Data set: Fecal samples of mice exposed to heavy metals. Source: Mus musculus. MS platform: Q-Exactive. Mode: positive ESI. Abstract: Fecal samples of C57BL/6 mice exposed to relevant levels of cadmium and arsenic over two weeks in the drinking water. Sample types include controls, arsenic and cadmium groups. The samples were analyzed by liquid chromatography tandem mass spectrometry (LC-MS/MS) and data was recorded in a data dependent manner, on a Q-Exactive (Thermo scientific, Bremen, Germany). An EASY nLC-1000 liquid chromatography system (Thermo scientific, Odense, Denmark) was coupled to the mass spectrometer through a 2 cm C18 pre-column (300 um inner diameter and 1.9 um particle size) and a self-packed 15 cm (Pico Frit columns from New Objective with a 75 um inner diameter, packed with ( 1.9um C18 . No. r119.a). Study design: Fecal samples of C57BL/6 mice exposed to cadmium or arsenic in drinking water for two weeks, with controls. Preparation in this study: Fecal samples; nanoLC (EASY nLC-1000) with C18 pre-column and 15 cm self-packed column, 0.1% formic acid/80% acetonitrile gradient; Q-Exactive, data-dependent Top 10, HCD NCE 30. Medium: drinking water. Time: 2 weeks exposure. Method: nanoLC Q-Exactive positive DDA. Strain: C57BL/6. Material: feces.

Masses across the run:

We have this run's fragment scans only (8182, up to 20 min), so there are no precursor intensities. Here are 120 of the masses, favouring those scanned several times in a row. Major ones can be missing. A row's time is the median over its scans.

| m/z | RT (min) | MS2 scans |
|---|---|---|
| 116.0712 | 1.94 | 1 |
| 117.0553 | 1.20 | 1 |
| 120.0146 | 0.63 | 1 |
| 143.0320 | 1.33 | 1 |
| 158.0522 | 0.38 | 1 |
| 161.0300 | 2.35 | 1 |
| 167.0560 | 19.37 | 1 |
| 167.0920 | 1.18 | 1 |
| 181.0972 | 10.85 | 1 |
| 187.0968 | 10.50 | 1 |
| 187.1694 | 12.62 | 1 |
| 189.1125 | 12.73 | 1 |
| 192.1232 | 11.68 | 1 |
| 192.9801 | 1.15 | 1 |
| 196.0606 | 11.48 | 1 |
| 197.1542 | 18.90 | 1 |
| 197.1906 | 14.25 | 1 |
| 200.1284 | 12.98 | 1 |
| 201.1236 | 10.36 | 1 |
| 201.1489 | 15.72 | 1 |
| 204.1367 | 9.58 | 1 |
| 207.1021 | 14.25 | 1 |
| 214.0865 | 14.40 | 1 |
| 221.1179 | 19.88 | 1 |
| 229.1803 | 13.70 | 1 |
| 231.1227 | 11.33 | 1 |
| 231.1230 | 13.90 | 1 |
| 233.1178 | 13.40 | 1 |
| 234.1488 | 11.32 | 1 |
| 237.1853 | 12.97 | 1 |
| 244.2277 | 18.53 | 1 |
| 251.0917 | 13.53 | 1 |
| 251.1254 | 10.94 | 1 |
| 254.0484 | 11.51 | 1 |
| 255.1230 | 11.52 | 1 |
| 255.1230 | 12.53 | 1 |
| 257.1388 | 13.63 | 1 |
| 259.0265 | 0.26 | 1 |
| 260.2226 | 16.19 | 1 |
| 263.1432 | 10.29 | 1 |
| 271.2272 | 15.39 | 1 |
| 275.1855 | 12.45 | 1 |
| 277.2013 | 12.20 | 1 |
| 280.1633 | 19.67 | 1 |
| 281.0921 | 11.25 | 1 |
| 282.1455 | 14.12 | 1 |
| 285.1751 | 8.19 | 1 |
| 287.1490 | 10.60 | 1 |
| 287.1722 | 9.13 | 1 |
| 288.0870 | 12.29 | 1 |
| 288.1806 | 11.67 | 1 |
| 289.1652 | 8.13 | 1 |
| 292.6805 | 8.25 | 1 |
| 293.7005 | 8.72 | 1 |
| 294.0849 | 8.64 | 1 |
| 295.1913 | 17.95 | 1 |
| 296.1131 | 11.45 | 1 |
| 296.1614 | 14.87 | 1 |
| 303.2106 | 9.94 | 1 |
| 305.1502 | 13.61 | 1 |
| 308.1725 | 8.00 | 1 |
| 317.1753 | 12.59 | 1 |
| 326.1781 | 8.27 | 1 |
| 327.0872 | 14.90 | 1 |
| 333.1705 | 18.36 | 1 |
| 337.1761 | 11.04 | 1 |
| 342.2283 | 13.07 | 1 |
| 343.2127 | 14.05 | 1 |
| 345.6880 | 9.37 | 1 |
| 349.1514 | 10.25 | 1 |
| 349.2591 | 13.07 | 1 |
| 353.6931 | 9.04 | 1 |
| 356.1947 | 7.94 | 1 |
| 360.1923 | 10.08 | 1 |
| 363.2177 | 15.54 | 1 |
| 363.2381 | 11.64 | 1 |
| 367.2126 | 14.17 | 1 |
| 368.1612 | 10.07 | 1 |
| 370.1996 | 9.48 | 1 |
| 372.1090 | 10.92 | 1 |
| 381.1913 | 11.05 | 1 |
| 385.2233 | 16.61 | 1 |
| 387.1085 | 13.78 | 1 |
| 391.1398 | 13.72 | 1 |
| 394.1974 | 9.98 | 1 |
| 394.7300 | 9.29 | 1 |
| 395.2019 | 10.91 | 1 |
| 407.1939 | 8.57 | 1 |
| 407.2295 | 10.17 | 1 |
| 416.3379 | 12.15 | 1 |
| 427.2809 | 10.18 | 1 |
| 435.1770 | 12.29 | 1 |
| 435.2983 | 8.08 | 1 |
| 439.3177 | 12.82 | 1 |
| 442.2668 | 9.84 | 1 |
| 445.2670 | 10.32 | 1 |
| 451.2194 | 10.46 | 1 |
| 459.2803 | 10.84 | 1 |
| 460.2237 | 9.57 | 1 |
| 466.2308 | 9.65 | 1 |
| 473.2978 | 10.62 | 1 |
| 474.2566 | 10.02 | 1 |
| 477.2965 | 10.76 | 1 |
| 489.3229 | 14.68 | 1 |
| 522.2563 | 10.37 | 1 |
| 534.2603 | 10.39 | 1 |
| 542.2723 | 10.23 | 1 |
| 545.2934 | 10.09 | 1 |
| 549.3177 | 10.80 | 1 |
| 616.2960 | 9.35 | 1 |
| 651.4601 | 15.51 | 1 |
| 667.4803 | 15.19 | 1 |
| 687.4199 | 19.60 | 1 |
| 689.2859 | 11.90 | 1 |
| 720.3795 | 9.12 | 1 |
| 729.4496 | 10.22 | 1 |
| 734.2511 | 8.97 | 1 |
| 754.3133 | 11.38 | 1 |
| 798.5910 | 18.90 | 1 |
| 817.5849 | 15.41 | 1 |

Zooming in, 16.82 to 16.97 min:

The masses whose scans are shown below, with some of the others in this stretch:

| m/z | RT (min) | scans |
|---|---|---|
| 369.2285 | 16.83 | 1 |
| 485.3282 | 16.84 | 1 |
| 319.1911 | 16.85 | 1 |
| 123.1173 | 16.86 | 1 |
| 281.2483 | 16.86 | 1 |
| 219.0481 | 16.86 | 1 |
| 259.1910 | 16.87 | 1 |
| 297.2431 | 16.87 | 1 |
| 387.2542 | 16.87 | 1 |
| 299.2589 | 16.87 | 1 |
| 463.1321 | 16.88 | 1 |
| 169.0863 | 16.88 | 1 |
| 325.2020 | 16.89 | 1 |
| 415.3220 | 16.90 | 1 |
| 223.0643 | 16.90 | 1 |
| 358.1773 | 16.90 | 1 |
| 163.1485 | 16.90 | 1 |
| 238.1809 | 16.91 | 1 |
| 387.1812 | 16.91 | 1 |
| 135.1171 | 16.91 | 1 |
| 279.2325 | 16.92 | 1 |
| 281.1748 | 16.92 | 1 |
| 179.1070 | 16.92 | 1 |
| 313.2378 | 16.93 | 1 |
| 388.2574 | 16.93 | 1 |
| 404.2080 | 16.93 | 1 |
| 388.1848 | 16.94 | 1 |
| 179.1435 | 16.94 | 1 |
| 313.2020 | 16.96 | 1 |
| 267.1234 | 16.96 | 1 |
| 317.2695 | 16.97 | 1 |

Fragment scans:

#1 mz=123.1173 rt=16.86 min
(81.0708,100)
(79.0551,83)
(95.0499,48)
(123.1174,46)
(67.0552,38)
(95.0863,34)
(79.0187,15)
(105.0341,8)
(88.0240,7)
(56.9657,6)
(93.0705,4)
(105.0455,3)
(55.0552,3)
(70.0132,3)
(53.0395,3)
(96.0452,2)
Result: Ion formula C9H15+; adduct and structure open. A better scan would help confirm this. Confidence 0.98.

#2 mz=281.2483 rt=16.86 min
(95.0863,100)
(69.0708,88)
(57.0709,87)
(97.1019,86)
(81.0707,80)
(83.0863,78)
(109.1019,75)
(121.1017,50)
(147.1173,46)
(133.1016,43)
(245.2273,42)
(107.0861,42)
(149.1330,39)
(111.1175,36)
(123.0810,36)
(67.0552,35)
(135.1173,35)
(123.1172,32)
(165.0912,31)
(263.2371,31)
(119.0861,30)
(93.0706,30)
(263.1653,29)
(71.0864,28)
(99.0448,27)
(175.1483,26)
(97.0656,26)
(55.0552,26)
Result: Assigned ions: 95.0863 C7H11+, 69.0708 C5H9+, 57.0709 C4H9+. Ion formula C18H33O2+; adduct and structure open. Confidence 1.00.

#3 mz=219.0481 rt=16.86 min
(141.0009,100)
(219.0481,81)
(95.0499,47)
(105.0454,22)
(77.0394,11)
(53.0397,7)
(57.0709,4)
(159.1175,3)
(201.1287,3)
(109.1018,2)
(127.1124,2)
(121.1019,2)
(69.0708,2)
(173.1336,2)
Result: Likely formula C12H10O2S ([M+H]+, ion C12H11O2S+). Confidence 0.99.
Chance of each structure for C12H10O2S [M+H]+: Diphenylsulfone, O=S(=O)(c1ccccc1)c1ccccc1 (44%) | something else (56%)

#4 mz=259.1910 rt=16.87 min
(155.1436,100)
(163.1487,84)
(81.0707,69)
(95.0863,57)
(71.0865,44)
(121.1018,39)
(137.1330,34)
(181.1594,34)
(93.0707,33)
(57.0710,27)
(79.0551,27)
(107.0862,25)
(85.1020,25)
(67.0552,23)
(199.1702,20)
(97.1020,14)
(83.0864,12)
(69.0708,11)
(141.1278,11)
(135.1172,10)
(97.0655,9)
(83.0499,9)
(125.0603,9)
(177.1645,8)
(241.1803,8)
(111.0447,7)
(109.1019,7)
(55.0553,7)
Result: Likely formula C14H26O4 ([M+H]+, ion C14H27O4+). Confidence 0.96.
Chance of each structure for C14H26O4 [M+H]+: CCCCCCCCCC(=O)CC(O)CC(=O)O (in silico) (17%) | something else (83%)

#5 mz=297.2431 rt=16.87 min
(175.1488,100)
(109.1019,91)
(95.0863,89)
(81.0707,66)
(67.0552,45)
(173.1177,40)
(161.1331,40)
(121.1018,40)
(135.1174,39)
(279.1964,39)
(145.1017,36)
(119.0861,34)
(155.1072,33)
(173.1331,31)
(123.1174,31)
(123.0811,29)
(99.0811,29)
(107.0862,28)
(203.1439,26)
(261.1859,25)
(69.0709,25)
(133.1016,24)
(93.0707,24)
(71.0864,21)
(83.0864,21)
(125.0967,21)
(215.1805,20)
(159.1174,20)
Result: Ion formula C18H33O3+; adduct and structure open. Confidence 1.00.

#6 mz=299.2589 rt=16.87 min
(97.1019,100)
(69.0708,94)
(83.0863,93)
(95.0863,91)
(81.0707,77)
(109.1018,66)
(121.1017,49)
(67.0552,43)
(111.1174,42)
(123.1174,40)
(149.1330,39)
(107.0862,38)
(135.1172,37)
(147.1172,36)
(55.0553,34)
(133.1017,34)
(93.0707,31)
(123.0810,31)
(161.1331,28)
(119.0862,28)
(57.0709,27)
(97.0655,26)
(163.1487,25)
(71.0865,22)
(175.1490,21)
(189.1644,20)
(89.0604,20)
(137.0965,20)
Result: Ion formula C18H35O3+; adduct and structure open. Confidence 1.00.

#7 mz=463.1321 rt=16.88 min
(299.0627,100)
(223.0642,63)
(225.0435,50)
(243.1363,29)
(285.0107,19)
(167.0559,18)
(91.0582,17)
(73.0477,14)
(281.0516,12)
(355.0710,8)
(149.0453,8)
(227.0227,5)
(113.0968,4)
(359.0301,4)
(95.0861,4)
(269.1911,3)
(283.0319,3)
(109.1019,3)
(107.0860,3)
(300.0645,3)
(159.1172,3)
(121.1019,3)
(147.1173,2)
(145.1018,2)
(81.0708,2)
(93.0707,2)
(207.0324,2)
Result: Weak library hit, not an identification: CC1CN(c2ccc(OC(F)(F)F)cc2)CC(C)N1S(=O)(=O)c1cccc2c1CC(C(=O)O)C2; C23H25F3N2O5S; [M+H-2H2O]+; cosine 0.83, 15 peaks. No confident formula.

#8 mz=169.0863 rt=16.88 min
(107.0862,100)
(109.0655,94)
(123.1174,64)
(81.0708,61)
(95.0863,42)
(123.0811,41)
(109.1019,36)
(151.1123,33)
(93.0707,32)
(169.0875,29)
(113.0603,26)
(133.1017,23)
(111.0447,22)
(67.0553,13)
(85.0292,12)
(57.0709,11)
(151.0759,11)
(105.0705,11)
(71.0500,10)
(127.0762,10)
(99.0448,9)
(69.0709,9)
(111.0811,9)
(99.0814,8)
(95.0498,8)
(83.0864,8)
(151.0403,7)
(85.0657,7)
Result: Fragments: 109.0655 C7H9O+, 107.0862 C8H11+. Likely formula C9H12O3 ([M+H]+, ion C9H13O3+). Confidence 0.78.

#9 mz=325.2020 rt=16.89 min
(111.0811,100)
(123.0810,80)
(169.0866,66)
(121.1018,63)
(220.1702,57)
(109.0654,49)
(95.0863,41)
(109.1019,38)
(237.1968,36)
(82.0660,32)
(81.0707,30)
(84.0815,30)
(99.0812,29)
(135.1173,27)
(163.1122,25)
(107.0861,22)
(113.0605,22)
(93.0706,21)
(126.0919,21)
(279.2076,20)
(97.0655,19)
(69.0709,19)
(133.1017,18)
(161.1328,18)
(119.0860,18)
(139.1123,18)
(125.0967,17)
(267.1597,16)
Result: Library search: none. No confident formula. By mass alone: 123.0810 C8H11O+, 121.1018 C9H13+, 111.0811 C7H11O+, 109.0654 C7H9O+, 95.0863 C7H11+.

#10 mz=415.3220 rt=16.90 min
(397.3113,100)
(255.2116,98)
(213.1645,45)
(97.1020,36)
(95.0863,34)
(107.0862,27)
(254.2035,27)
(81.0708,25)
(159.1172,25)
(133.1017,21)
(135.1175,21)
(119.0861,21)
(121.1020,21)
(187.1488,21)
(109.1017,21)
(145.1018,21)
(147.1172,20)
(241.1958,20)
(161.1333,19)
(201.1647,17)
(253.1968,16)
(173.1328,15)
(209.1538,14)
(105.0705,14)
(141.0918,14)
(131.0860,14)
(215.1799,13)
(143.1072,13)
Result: Fragment formulas: 397.3113 C27H41O2+, 255.2116 C19H27+, 213.1645 C16H21+, 107.0862 C8H11+, 97.1020 C7H13+, 95.0863 C7H11+. Ion formula C27H43O3+; adduct and structure open. Confidence 1.00. Class: Steroids and steroid derivatives.

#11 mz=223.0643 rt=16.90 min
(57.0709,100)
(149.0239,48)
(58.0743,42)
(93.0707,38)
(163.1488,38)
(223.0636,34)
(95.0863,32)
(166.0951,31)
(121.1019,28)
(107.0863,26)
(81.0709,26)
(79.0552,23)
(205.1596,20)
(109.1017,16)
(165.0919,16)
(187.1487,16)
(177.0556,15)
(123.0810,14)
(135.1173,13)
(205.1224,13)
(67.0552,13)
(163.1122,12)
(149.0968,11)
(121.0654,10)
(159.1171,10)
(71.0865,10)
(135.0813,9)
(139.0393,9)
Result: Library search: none. No confident formula. By mass alone: 107.0863 C8H11+, 95.0863 C7H11+, 93.0707 C7H9+, 81.0709 C6H9+, 57.0709 C4H9+.

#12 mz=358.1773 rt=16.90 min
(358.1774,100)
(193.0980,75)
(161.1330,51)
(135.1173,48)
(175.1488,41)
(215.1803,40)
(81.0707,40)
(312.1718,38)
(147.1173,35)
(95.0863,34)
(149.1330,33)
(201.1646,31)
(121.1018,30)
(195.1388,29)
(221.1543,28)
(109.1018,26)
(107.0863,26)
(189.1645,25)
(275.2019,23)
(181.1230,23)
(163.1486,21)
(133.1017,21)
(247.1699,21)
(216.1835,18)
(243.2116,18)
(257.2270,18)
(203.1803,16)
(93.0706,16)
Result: C19H24N3O4+ fits the precursor's mass; [M+H]+ of C19H23N3O4. Structure not assigned.

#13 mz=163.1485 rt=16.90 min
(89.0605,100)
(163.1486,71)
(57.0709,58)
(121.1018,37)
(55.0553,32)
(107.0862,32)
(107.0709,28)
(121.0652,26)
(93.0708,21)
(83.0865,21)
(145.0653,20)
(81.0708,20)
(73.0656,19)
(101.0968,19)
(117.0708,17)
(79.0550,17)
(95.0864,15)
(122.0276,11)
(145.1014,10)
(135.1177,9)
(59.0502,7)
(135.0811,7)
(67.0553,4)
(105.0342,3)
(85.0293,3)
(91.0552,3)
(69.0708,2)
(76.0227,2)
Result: Ion formula C12H19+; adduct and structure open. This ion alone may not settle the call. Confidence 0.98.

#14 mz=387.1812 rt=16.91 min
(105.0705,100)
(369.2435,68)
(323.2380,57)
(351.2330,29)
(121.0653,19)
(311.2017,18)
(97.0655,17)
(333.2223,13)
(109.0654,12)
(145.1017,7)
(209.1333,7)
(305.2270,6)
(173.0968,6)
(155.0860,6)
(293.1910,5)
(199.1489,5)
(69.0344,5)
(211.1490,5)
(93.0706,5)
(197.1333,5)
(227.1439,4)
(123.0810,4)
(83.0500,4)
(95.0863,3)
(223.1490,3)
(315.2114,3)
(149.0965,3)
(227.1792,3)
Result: Assigned ions: 121.0653 C8H9O+, 105.0705 C8H9+, 97.0655 C6H9O+. [M+H]+ of C22H26O6; a weak lead is Cc1ccc(C2OC3COC(c4ccc(C)cc4)OC3C(C(O)CO)O2)cc1 or something close to it. Much of the strong signal is not assigned to this ion.

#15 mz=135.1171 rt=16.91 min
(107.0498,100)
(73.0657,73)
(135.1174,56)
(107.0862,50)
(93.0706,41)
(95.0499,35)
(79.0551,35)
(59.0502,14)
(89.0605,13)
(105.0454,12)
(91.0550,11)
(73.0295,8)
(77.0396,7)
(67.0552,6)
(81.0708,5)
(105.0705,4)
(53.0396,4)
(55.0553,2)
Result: Fragment formulas: 107.0862 C8H11+, 93.0706 C7H9+, 79.0551 C6H7+. Ion formula C10H15+; adduct and structure open.

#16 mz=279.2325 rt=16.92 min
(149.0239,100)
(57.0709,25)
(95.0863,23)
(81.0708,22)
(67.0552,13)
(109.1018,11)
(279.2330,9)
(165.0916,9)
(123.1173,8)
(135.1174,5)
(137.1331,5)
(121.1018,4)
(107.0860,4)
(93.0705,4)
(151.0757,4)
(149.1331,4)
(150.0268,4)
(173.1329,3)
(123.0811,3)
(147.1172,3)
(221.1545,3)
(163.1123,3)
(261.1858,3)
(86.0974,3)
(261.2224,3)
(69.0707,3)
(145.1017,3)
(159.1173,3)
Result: Ion formula C18H31O2+; adduct and structure open. Much of the strong signal is not assigned to this ion.

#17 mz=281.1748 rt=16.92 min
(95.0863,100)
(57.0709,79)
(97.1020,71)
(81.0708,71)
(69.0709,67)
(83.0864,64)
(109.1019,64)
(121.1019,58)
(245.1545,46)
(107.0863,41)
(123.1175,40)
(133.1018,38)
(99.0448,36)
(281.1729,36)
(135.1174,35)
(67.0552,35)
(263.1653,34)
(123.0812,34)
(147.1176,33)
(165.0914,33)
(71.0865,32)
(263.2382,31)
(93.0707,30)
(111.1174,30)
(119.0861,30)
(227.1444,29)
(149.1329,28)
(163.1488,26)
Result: Fragments: 97.1020 C7H13+, 95.0863 C7H11+, 83.0864 C6H11+, 81.0708 C6H9+, 69.0709 C5H9+, 57.0709 C4H9+. Likely formula C14H26O4 ([M+Na]+, ion C14H26NaO4+). Confidence 0.71.

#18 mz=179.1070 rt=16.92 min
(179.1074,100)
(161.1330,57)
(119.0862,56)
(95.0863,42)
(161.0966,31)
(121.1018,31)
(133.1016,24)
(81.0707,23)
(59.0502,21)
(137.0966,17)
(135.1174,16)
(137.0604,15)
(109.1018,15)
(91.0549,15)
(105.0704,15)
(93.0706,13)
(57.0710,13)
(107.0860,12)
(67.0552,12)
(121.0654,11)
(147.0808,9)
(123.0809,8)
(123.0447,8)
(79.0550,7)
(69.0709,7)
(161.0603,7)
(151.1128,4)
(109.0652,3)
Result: Peaks explained: 161.0966 C11H13O+, 119.0862 C9H11+, 95.0863 C7H11+. Ion formula C11H15O2+; adduct and structure open. Confidence 1.00.

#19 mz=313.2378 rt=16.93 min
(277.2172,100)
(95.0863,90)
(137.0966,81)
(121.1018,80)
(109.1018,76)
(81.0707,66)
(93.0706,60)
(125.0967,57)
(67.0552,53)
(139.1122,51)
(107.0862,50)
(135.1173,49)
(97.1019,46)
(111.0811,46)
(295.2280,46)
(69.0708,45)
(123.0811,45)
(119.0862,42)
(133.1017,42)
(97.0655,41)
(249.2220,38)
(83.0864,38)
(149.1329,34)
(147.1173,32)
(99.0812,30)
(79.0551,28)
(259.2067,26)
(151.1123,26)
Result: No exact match. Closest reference: FA 18:2;O3 ([M+H-H2O]+ 311.2217), shifted by +2.0157 (+H2). Ion formula C18H33O4+. Most simply two more hydrogens (a reduced form), position undetermined. The formula is firmer than the structure.

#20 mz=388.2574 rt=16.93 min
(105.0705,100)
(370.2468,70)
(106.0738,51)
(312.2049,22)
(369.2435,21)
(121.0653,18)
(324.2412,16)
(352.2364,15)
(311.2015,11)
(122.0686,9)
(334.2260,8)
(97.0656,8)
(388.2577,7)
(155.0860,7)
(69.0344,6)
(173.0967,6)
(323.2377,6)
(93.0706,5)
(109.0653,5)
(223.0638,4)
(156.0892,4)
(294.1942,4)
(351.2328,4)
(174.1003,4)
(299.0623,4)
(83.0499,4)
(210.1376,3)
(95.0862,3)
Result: Best ion formula, uncertain: C24H35O4+. What was isolated is the M+1 isotope of that ion.

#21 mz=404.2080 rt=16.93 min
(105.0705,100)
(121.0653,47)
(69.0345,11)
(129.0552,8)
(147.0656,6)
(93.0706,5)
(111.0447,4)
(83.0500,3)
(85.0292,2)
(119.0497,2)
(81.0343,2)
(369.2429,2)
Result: Assigned product ions: 121.0653 C8H9O+, 105.0705 C8H9+, 69.0345 C4H5O+. Likely formula C22H26O6 ([M+NH4]+, ion C22H30NO6+). Confidence 0.98.
Chance of each structure for C22H26O6 [M+NH4]+: Cc1ccc(C2OC3COC(c4ccc(C)cc4)OC3C(C(O)CO)O2)cc1 (47%) | Cc1ccc(C2OCC(C(O)C(O)C3COC(c4ccc(C)cc4)O3)O2)cc1 (9%) | Cc1ccccc1C1OC2COC(c3ccccc3C)OC2C(C(O)CO)O1 (4%) | Cc1ccc(C2OCC(C3OC(c4ccc(C)cc4)OC3C(O)CO)O2)cc1 (3%) | something else (37%)

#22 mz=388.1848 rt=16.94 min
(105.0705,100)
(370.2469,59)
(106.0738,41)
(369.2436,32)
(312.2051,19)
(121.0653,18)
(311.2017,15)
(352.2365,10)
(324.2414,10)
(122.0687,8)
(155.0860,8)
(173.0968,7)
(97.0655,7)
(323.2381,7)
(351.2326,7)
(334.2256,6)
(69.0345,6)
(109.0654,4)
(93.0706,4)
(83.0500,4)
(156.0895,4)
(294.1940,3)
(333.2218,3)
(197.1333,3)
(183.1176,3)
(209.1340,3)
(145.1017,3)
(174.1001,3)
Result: Best ion formula, uncertain: C22H27O6+. What was isolated is the M+1 isotope of that ion.

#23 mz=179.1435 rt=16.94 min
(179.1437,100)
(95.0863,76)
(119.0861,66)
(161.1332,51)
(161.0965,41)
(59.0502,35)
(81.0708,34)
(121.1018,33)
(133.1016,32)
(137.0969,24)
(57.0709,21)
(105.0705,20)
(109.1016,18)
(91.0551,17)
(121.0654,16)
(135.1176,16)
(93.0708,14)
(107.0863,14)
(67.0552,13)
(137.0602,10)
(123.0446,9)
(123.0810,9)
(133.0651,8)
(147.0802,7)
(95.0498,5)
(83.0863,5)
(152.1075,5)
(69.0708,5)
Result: Ion formula C12H19O+; adduct and structure open. Confidence 1.00.

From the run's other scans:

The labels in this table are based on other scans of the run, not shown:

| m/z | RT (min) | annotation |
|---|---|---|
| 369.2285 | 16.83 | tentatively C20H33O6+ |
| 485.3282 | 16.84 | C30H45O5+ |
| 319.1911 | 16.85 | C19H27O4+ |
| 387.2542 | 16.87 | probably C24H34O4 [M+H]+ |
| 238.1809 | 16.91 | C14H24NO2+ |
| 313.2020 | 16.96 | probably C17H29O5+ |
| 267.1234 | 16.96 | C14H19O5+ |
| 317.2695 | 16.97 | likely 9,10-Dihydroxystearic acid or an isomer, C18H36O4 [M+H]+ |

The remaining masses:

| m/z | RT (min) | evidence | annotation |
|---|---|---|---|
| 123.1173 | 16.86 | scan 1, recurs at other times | probably C9H15+ (perhaps background, or a peak's tail) |
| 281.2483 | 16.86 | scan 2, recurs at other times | C18H33O2+ (perhaps background, or a peak's tail) |
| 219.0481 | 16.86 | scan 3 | probably C12H10O2S [M+H]+ |
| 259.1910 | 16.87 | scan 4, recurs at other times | probably C14H26O4 [M+H]+ (perhaps background, or a peak's tail) |
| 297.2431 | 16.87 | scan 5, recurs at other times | C18H33O3+ (perhaps background, or a peak's tail) |
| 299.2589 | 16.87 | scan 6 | C18H35O3+ |
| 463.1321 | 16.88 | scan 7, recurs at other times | not assigned (perhaps background, or a peak's tail) |
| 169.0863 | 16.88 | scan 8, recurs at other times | probably C9H12O3 [M+H]+ (perhaps background, or a peak's tail) |
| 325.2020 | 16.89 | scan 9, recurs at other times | not assigned (perhaps background, or a peak's tail) |
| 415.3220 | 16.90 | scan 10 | C27H43O3+ |
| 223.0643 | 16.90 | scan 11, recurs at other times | not assigned (perhaps background, or a peak's tail) |
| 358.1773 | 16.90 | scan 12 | probably C19H23N3O4 [M+H]+ |
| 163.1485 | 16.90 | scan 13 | probably C12H19+ |
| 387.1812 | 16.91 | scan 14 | tentatively Cc1ccc(C2OC3COC(c4ccc(C)cc4)OC3C(C(O)CO)O2)cc1 or an isomer, C22H26O6 [M+H]+ (the spectrum may be mixed) |
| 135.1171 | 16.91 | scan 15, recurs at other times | probably C10H15+ (perhaps background, or a peak's tail) |
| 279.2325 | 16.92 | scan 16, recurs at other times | probably C18H31O2+ (the spectrum may be mixed) (perhaps background, or a peak's tail) |
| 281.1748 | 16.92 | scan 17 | probably C14H26O4 [M+Na]+ |
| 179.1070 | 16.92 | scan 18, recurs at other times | C11H15O2+ (perhaps background, or a peak's tail) |
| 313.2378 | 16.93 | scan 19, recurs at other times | C18H33O4+ (perhaps background, or a peak's tail) |
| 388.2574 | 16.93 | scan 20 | perhaps an isotope peak of C24H35O4+ |
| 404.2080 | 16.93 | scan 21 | probably C22H26O6 [M+NH4]+ |
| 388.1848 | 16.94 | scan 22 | perhaps an isotope peak of C22H27O6+ |
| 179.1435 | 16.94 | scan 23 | C12H19O+ |